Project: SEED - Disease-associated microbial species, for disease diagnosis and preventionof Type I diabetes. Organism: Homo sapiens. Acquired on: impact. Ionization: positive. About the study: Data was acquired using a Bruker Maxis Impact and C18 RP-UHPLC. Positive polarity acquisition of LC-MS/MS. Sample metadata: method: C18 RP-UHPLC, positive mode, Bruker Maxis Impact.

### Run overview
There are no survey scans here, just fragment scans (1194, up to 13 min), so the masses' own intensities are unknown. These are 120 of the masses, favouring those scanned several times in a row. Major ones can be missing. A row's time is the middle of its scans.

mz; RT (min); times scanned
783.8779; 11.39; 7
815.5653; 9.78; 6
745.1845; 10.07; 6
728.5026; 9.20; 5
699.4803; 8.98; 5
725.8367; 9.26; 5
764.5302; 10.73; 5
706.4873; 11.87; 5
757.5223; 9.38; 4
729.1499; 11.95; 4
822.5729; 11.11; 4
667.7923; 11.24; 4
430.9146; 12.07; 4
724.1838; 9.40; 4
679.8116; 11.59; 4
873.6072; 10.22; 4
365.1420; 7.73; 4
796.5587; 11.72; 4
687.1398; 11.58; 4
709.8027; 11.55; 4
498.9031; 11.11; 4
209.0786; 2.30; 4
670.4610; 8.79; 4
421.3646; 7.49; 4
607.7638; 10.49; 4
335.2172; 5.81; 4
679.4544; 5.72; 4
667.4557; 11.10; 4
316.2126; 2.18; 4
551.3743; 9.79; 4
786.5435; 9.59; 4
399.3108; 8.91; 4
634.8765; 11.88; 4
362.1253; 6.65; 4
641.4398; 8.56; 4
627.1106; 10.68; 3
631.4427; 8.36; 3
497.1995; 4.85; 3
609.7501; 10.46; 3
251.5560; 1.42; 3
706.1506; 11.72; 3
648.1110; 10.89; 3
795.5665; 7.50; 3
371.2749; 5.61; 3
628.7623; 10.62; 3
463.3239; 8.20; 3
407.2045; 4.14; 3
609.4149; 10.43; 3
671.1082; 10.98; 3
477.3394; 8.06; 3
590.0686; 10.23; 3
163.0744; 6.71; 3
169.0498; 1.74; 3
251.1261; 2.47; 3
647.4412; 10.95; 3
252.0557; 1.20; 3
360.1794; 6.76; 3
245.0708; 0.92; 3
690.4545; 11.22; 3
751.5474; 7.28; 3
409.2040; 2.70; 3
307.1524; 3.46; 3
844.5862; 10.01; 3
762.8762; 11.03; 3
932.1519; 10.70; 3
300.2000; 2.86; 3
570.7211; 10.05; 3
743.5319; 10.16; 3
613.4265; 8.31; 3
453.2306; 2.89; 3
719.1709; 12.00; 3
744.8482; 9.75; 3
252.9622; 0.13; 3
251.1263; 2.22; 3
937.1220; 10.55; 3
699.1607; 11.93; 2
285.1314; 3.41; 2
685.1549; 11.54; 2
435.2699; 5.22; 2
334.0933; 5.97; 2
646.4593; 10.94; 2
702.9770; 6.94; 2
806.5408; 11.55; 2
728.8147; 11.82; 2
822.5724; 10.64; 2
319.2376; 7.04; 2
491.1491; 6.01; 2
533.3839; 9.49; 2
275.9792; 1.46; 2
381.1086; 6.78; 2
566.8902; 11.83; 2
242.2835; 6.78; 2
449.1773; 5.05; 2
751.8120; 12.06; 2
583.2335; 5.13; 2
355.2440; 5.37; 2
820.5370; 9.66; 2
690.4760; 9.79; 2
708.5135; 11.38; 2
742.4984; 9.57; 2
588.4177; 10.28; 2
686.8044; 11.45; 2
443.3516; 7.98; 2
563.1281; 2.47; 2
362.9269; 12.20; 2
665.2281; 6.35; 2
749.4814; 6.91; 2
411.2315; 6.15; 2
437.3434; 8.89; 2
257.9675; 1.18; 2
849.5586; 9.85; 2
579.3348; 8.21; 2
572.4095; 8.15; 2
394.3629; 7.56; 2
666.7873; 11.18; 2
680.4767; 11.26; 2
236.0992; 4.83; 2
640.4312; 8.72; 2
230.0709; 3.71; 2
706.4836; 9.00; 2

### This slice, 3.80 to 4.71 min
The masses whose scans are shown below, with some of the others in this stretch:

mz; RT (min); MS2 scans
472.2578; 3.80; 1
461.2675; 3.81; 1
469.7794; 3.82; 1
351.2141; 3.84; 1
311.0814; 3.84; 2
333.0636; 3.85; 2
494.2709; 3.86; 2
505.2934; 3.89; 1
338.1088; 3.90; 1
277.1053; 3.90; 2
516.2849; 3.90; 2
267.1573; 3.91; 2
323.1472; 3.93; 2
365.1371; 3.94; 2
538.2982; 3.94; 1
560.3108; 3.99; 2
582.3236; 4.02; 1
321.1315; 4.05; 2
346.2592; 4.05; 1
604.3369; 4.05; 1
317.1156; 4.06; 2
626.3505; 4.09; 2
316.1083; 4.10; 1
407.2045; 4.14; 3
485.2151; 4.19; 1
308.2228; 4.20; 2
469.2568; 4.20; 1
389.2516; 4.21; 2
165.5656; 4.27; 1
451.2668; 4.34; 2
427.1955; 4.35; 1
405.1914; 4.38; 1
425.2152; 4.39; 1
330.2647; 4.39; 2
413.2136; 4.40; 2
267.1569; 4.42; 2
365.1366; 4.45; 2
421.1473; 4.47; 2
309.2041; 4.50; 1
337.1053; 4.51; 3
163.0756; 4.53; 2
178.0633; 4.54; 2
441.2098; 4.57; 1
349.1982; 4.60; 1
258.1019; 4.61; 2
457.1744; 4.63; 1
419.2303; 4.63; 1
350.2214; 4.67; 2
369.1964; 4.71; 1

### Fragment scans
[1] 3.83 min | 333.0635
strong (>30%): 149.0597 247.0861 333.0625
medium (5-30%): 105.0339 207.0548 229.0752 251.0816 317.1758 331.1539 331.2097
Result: [M+Na]+ of C12H14N4O4S; probably Sulfadimethoxine, COc1cc(NS(=O)(=O)c2ccc(N)cc2)nc(OC)n1 or a near isomer. Likely class: Benzene and substituted derivatives. This scan alone may not settle the call.
Peaks:
  105.0339 C7H5O+
  149.0597 C9H9O2+
  333.0625 precursor
Chance of each structure for C12H14N4O4S [M+Na]+:
  Sulfadimethoxine, COc1cc(NS(=O)(=O)c2ccc(N)cc2)nc(OC)n1, p=23%
  none of these, p=77%

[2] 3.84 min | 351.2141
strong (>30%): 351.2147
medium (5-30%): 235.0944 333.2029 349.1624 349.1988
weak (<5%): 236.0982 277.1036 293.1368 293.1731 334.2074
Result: Likely formula C18H32O5 ([M+Na]+, ion C18H32NaO5+). This scan alone may not settle the call.
Peaks:
  235.0944 C11H16NaO4+
  293.1368 C14H22NaO5+ loss of C4H10
  333.2029 C18H30NaO4+ loss of H2O
  351.2147 precursor

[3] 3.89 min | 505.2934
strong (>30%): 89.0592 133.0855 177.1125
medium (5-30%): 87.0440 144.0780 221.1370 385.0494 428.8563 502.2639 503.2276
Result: By mass alone: 89.0592 C4H9O2+, 87.0440 C4H7O2+. Commonly read as 89.0592 (polyethylene glycol unit), though other structures fit. No formula scored well. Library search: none.

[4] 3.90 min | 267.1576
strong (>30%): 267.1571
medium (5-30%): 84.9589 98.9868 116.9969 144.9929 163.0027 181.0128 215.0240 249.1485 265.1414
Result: Likely formula C13H24O4 ([M+Na]+, ion C13H24NaO4+).

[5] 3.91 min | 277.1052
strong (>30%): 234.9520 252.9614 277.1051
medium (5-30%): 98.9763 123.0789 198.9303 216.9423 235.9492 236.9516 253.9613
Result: Likely inorganic or metal-containing ion. This scan alone may not settle the call.

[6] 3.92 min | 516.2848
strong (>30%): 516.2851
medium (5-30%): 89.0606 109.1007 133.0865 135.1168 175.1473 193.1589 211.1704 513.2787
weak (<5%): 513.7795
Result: By mass alone: 89.0606 C4H9O2+. Commonly read as 89.0606 (polyethylene glycol unit), though other structures fit. No formula scored well. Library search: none.

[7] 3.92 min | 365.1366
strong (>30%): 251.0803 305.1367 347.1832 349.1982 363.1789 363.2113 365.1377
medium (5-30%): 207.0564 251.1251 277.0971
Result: Best ion formula, uncertain: C20H22NaO5+. This ion alone may not settle the call.

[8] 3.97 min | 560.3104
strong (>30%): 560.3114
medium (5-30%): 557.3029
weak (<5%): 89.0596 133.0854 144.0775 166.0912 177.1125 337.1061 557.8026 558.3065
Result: Best ion formula, uncertain: C27H46NO11+. This scan alone may not settle the call.

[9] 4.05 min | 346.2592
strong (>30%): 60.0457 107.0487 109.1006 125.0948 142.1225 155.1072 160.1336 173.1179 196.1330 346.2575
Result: Best ion formula, uncertain: C18H36NO5+.
Peaks:
  107.0487 C7H7O+
  109.1006 C8H13+
  125.0948 C8H13O+
  155.1072 C9H15O2+
  160.1336 C8H18NO2+
  173.1179 C9H17O3+
  346.2575 precursor

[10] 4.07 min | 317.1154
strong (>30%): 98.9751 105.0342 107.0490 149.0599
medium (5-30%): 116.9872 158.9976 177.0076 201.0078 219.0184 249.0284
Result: Likely formula C15H21ClO5 ([M+H]+, ion C15H22ClO5+).
Peaks:
  105.0342 C7H5O+
  107.0490 C7H7O+
  149.0599 C9H9O2+
  219.0184 C12H8ClO2+
Chance of each structure for C15H21ClO5 [M+H]+:
  2-[2-[2-(2-chloroethoxy)ethoxy]ethoxy]ethyl benzoate, O=C(OCCOCCOCCOCCCl)c1ccccc1 (in silico), p=13%
  none of these, p=87%

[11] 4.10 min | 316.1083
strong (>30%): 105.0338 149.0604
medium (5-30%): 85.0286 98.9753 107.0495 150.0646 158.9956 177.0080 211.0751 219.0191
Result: Best ion formula, uncertain: C19H16FNNaO+. This ion alone may not settle the call.
Peaks:
  105.0338 C7H5O+
  107.0495 C7H7O+

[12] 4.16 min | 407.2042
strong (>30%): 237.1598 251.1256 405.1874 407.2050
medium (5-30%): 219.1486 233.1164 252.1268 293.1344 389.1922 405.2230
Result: Likely formula C20H32O7 ([M+Na]+, ion C20H32NaO7+). This scan alone may not settle the call.
Peaks:
  293.1344 C14H22NaO5+
  389.1922 C20H30NaO6+ loss of H2O
  407.2050 precursor

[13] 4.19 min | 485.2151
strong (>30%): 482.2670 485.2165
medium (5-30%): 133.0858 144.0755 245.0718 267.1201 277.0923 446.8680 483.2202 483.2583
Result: Best ion formula, uncertain: C25H34NaO8+. This ion alone may not settle the call.

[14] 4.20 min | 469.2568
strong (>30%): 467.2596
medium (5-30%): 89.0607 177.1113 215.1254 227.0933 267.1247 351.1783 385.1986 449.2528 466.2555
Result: Mass differences fit HF to 449.2528. By mass alone: 89.0607 C4H9O2+. No formula scored well. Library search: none.

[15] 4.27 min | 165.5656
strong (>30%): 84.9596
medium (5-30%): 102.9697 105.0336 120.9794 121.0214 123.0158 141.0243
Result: Likely inorganic or metal-containing ion.

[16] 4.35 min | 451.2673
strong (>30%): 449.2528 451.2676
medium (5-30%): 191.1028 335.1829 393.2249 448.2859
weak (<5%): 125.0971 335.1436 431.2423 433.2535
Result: Tentative formulas, best first: C23H40NaO7+ 0.49. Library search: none.

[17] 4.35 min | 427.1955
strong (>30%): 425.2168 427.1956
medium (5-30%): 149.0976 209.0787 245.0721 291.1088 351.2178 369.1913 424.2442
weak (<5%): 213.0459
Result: The ion is C19H32NaO9+. This ion alone may not settle the call.

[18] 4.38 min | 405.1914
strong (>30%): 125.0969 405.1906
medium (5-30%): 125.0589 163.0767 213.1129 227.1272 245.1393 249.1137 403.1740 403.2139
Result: Best ion formula, uncertain: C22H29O7+.
Peaks:
  125.0589 C7H9O2+
  125.0969 C8H13O+
  163.0767 C10H11O2+
  213.1129 C11H17O4+
  227.1272 C12H19O4+
  245.1393 C12H21O5+
  249.1137 C14H17O4+
  405.1906 precursor

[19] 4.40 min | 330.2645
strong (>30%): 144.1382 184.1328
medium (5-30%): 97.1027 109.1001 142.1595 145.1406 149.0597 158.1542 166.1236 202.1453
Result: The ion is C18H36NO4+. This scan alone may not settle the call.
Peaks:
  97.1027 C7H13+
  109.1001 C8H13+
  142.1595 C9H20N+
  144.1382 C8H18NO+
  149.0597 C9H9O2+
  158.1542 C9H20NO+
  166.1236 C10H16NO+
  184.1328 C10H18NO2+
  202.1453 C10H20NO3+

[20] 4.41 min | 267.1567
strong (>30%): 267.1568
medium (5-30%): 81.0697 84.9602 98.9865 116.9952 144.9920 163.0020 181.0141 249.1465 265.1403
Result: Likely formula C13H24O4 ([M+Na]+, ion C13H24NaO4+).

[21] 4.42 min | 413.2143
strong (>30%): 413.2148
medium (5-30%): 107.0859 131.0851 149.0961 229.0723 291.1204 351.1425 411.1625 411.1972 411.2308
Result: Best ion formula, uncertain: C19H34NaO8+. This ion alone may not settle the call.

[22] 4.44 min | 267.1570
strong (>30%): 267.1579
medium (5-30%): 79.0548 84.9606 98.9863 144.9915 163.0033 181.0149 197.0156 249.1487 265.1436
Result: Likely formula C13H24O4 ([M+Na]+, ion C13H24NaO4+).

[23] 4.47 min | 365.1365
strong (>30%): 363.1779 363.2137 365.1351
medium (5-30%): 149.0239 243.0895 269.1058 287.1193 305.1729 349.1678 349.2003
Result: The ion is C20H22NaO5+. This ion alone may not settle the call.

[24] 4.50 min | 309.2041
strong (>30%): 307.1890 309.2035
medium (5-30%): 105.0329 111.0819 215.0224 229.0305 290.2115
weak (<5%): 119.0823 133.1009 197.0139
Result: Tentative formulas, best first: C18H29O4+ 0.13. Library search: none.

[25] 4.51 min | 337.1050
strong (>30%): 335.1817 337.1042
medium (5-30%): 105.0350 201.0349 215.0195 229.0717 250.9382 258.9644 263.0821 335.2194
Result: The ion is C18H18NaO5+. This ion alone may not settle the call.

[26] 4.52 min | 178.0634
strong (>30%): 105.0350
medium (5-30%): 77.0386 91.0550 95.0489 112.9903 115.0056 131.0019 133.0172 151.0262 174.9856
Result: Best ion formula, uncertain: C8H8N3O2+.
Peaks:
  77.0386 C6H5+
  91.0550 C7H7+ loss of CHN3O2
  95.0489 C6H7O+ loss of C2HN3O
  105.0350 C7H5O+ loss of CH3N3O
Chance of each structure for C8H7N3O2 [M+H]+:
  azidomethyl benzoate, [N-]=[N+]=NCOC(=O)c1ccccc1, p=17%
  N-carbamoyliminobenzamide, NC(=O)N=NC(=O)c1ccccc1, p=5%
  none of these, p=78%

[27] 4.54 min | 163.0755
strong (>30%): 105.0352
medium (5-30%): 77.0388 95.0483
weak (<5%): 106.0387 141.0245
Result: The ion is C10H11O2+.
Peaks:
  77.0388 C6H5+ loss of C4H6O2
  95.0483 C6H7O+ loss of C4H4O
  105.0352 C7H5O+ loss of C3H6O

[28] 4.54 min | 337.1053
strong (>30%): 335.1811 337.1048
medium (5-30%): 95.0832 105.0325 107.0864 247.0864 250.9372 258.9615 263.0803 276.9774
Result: Best ion formula, uncertain: C18H18NaO5+. This ion alone may not settle the call.

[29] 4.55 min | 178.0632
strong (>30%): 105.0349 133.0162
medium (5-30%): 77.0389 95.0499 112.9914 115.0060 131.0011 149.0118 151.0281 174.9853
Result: Best ion formula, uncertain: C8H8N3O2+.
Peaks:
  77.0389 C6H5+
  95.0499 C6H7O+ loss of C2HN3O
  105.0349 C7H5O+ loss of CH3N3O
Chance of each structure for C8H7N3O2 [M+H]+:
  azidomethyl benzoate, [N-]=[N+]=NCOC(=O)c1ccccc1, p=17%
  N-carbamoyliminobenzamide, NC(=O)N=NC(=O)c1ccccc1, p=5%
  none of these, p=78%

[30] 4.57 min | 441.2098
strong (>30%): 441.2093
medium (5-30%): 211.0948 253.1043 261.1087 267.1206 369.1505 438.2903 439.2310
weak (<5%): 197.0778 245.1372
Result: Likely formula C20H34O9 ([M+Na]+, ion C20H34NaO9+). This scan alone may not settle the call.
Peaks:
  197.0778 C8H14NaO4+
  261.1087 C13H18NaO4+
  441.2093 precursor

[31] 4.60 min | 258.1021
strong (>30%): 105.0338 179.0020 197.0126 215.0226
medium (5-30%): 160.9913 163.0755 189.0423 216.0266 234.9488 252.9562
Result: Probably not a sample metabolite as such: calcium adduct ion, CaC10H20NO4+.

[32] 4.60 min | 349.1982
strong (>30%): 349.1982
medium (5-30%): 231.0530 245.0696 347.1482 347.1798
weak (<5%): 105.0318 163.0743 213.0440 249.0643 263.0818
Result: Best ion formula, uncertain: C18H30NaO5+. This ion alone may not settle the call.

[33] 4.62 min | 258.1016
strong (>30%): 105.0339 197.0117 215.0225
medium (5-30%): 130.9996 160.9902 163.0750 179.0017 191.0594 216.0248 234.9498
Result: Probably not a sample metabolite as such: calcium adduct ion, CaC10H20NO4+.

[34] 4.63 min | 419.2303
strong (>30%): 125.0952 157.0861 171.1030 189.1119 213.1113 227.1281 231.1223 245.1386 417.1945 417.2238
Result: Elutes with scan 30, and the two masses fit one molecule, C20H34O9, as [M+Na]+ there and [M+H]+ here. So this ion is probably C20H35O9+.
Peaks:
  125.0952 C8H13O+
  157.0861 C8H13O3+
  171.1030 C9H15O3+
  189.1119 C9H17O4+
  213.1113 C11H17O4+
  227.1281 C12H19O4+
  231.1223 C11H19O5+
  245.1386 C12H21O5+

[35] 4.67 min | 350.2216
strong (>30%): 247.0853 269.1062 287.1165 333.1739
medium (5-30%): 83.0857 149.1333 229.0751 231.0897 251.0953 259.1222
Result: By mass alone: 149.1333 C11H17+, 83.0857 C6H11+. No formula scored well. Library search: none.

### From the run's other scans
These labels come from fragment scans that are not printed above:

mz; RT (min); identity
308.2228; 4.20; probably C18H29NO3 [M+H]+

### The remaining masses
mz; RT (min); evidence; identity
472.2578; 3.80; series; likely an ethoxylated polymer, in a series 44.026 Da apart in neutral mass
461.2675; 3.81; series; likely an ethoxylated polymer, in a series 44.026 Da apart in neutral mass
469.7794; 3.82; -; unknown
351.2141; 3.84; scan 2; probably C18H32O5 [M+Na]+
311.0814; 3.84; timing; probably [M+H]+ of the molecule that gives 333.0636 (likely Sulfadimethoxine or an isomer), often an added standard
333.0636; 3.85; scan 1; likely Sulfadimethoxine or an isomer, C12H14N4O4S [M+Na]+, often an added standard
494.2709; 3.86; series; likely an ethoxylated polymer, in a series 44.026 Da apart in neutral mass
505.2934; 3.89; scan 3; unknown
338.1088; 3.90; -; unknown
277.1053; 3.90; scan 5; probably an inorganic or metal-containing ion
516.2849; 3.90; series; likely an ethoxylated polymer, in a series 44.026 Da apart in neutral mass
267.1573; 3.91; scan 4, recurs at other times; probably C13H24O4 [M+Na]+ (perhaps background, or a peak's tail)
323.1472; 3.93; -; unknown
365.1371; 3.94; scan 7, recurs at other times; tentatively C20H22NaO5+ (perhaps background, or a peak's tail)
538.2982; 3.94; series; likely an ethoxylated polymer, in a series 44.026 Da apart in neutral mass
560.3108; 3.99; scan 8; tentatively C27H46NO11+, in a PEG-type series, so probably a contaminant
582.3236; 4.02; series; likely an ethoxylated polymer, in a series 44.026 Da apart in neutral mass
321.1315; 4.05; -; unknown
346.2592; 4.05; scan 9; tentatively C18H36NO5+
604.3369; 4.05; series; likely an ethoxylated polymer, in a series 44.026 Da apart in neutral mass
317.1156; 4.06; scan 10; probably C15H21ClO5 [M+H]+
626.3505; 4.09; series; likely an ethoxylated polymer, in a series 44.026 Da apart in neutral mass
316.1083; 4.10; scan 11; tentatively C19H16FNNaO+
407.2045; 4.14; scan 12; probably C20H32O7 [M+Na]+
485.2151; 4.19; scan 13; tentatively C25H34NaO8+
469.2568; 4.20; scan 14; unknown
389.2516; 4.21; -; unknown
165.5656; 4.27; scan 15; probably an inorganic or metal-containing ion
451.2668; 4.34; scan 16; unknown
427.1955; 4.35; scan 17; probably C19H32NaO9+
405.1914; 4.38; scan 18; tentatively C22H29O7+
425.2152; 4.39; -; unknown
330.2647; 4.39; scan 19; probably C18H36NO4+
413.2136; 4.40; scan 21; tentatively C19H34NaO8+
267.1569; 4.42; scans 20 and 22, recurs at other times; probably C13H24O4 [M+Na]+ (perhaps background, or a peak's tail)
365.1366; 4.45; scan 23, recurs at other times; probably C20H22NaO5+ (perhaps background, or a peak's tail)
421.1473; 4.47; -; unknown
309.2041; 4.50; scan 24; unknown
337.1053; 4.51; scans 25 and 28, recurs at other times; probably C18H18NaO5+ (perhaps background, or a peak's tail)
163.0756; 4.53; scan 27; C10H11O2+
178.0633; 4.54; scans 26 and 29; tentatively C8H8N3O2+
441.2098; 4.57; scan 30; probably C20H34O9 [M+Na]+
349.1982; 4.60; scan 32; tentatively C18H30NaO5+
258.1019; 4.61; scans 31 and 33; probably a calcium adduct ion
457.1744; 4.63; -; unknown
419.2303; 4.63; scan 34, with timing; probably [M+H]+ of the molecule that gives 441.2098 (C20H34O9)
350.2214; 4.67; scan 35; unknown
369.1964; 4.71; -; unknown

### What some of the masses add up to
- At 3.85 min, 2 masses probably come from one molecule, likely Sulfadimethoxine or an isomer (C12H14N4O4S), often an added standard: 333.0636 [M+Na]+ and 311.0814 [M+H]+.
- At 4.57 min, 2 masses probably come from one molecule, C20H34O9: 441.2098 [M+Na]+ and 419.2303 [M+H]+.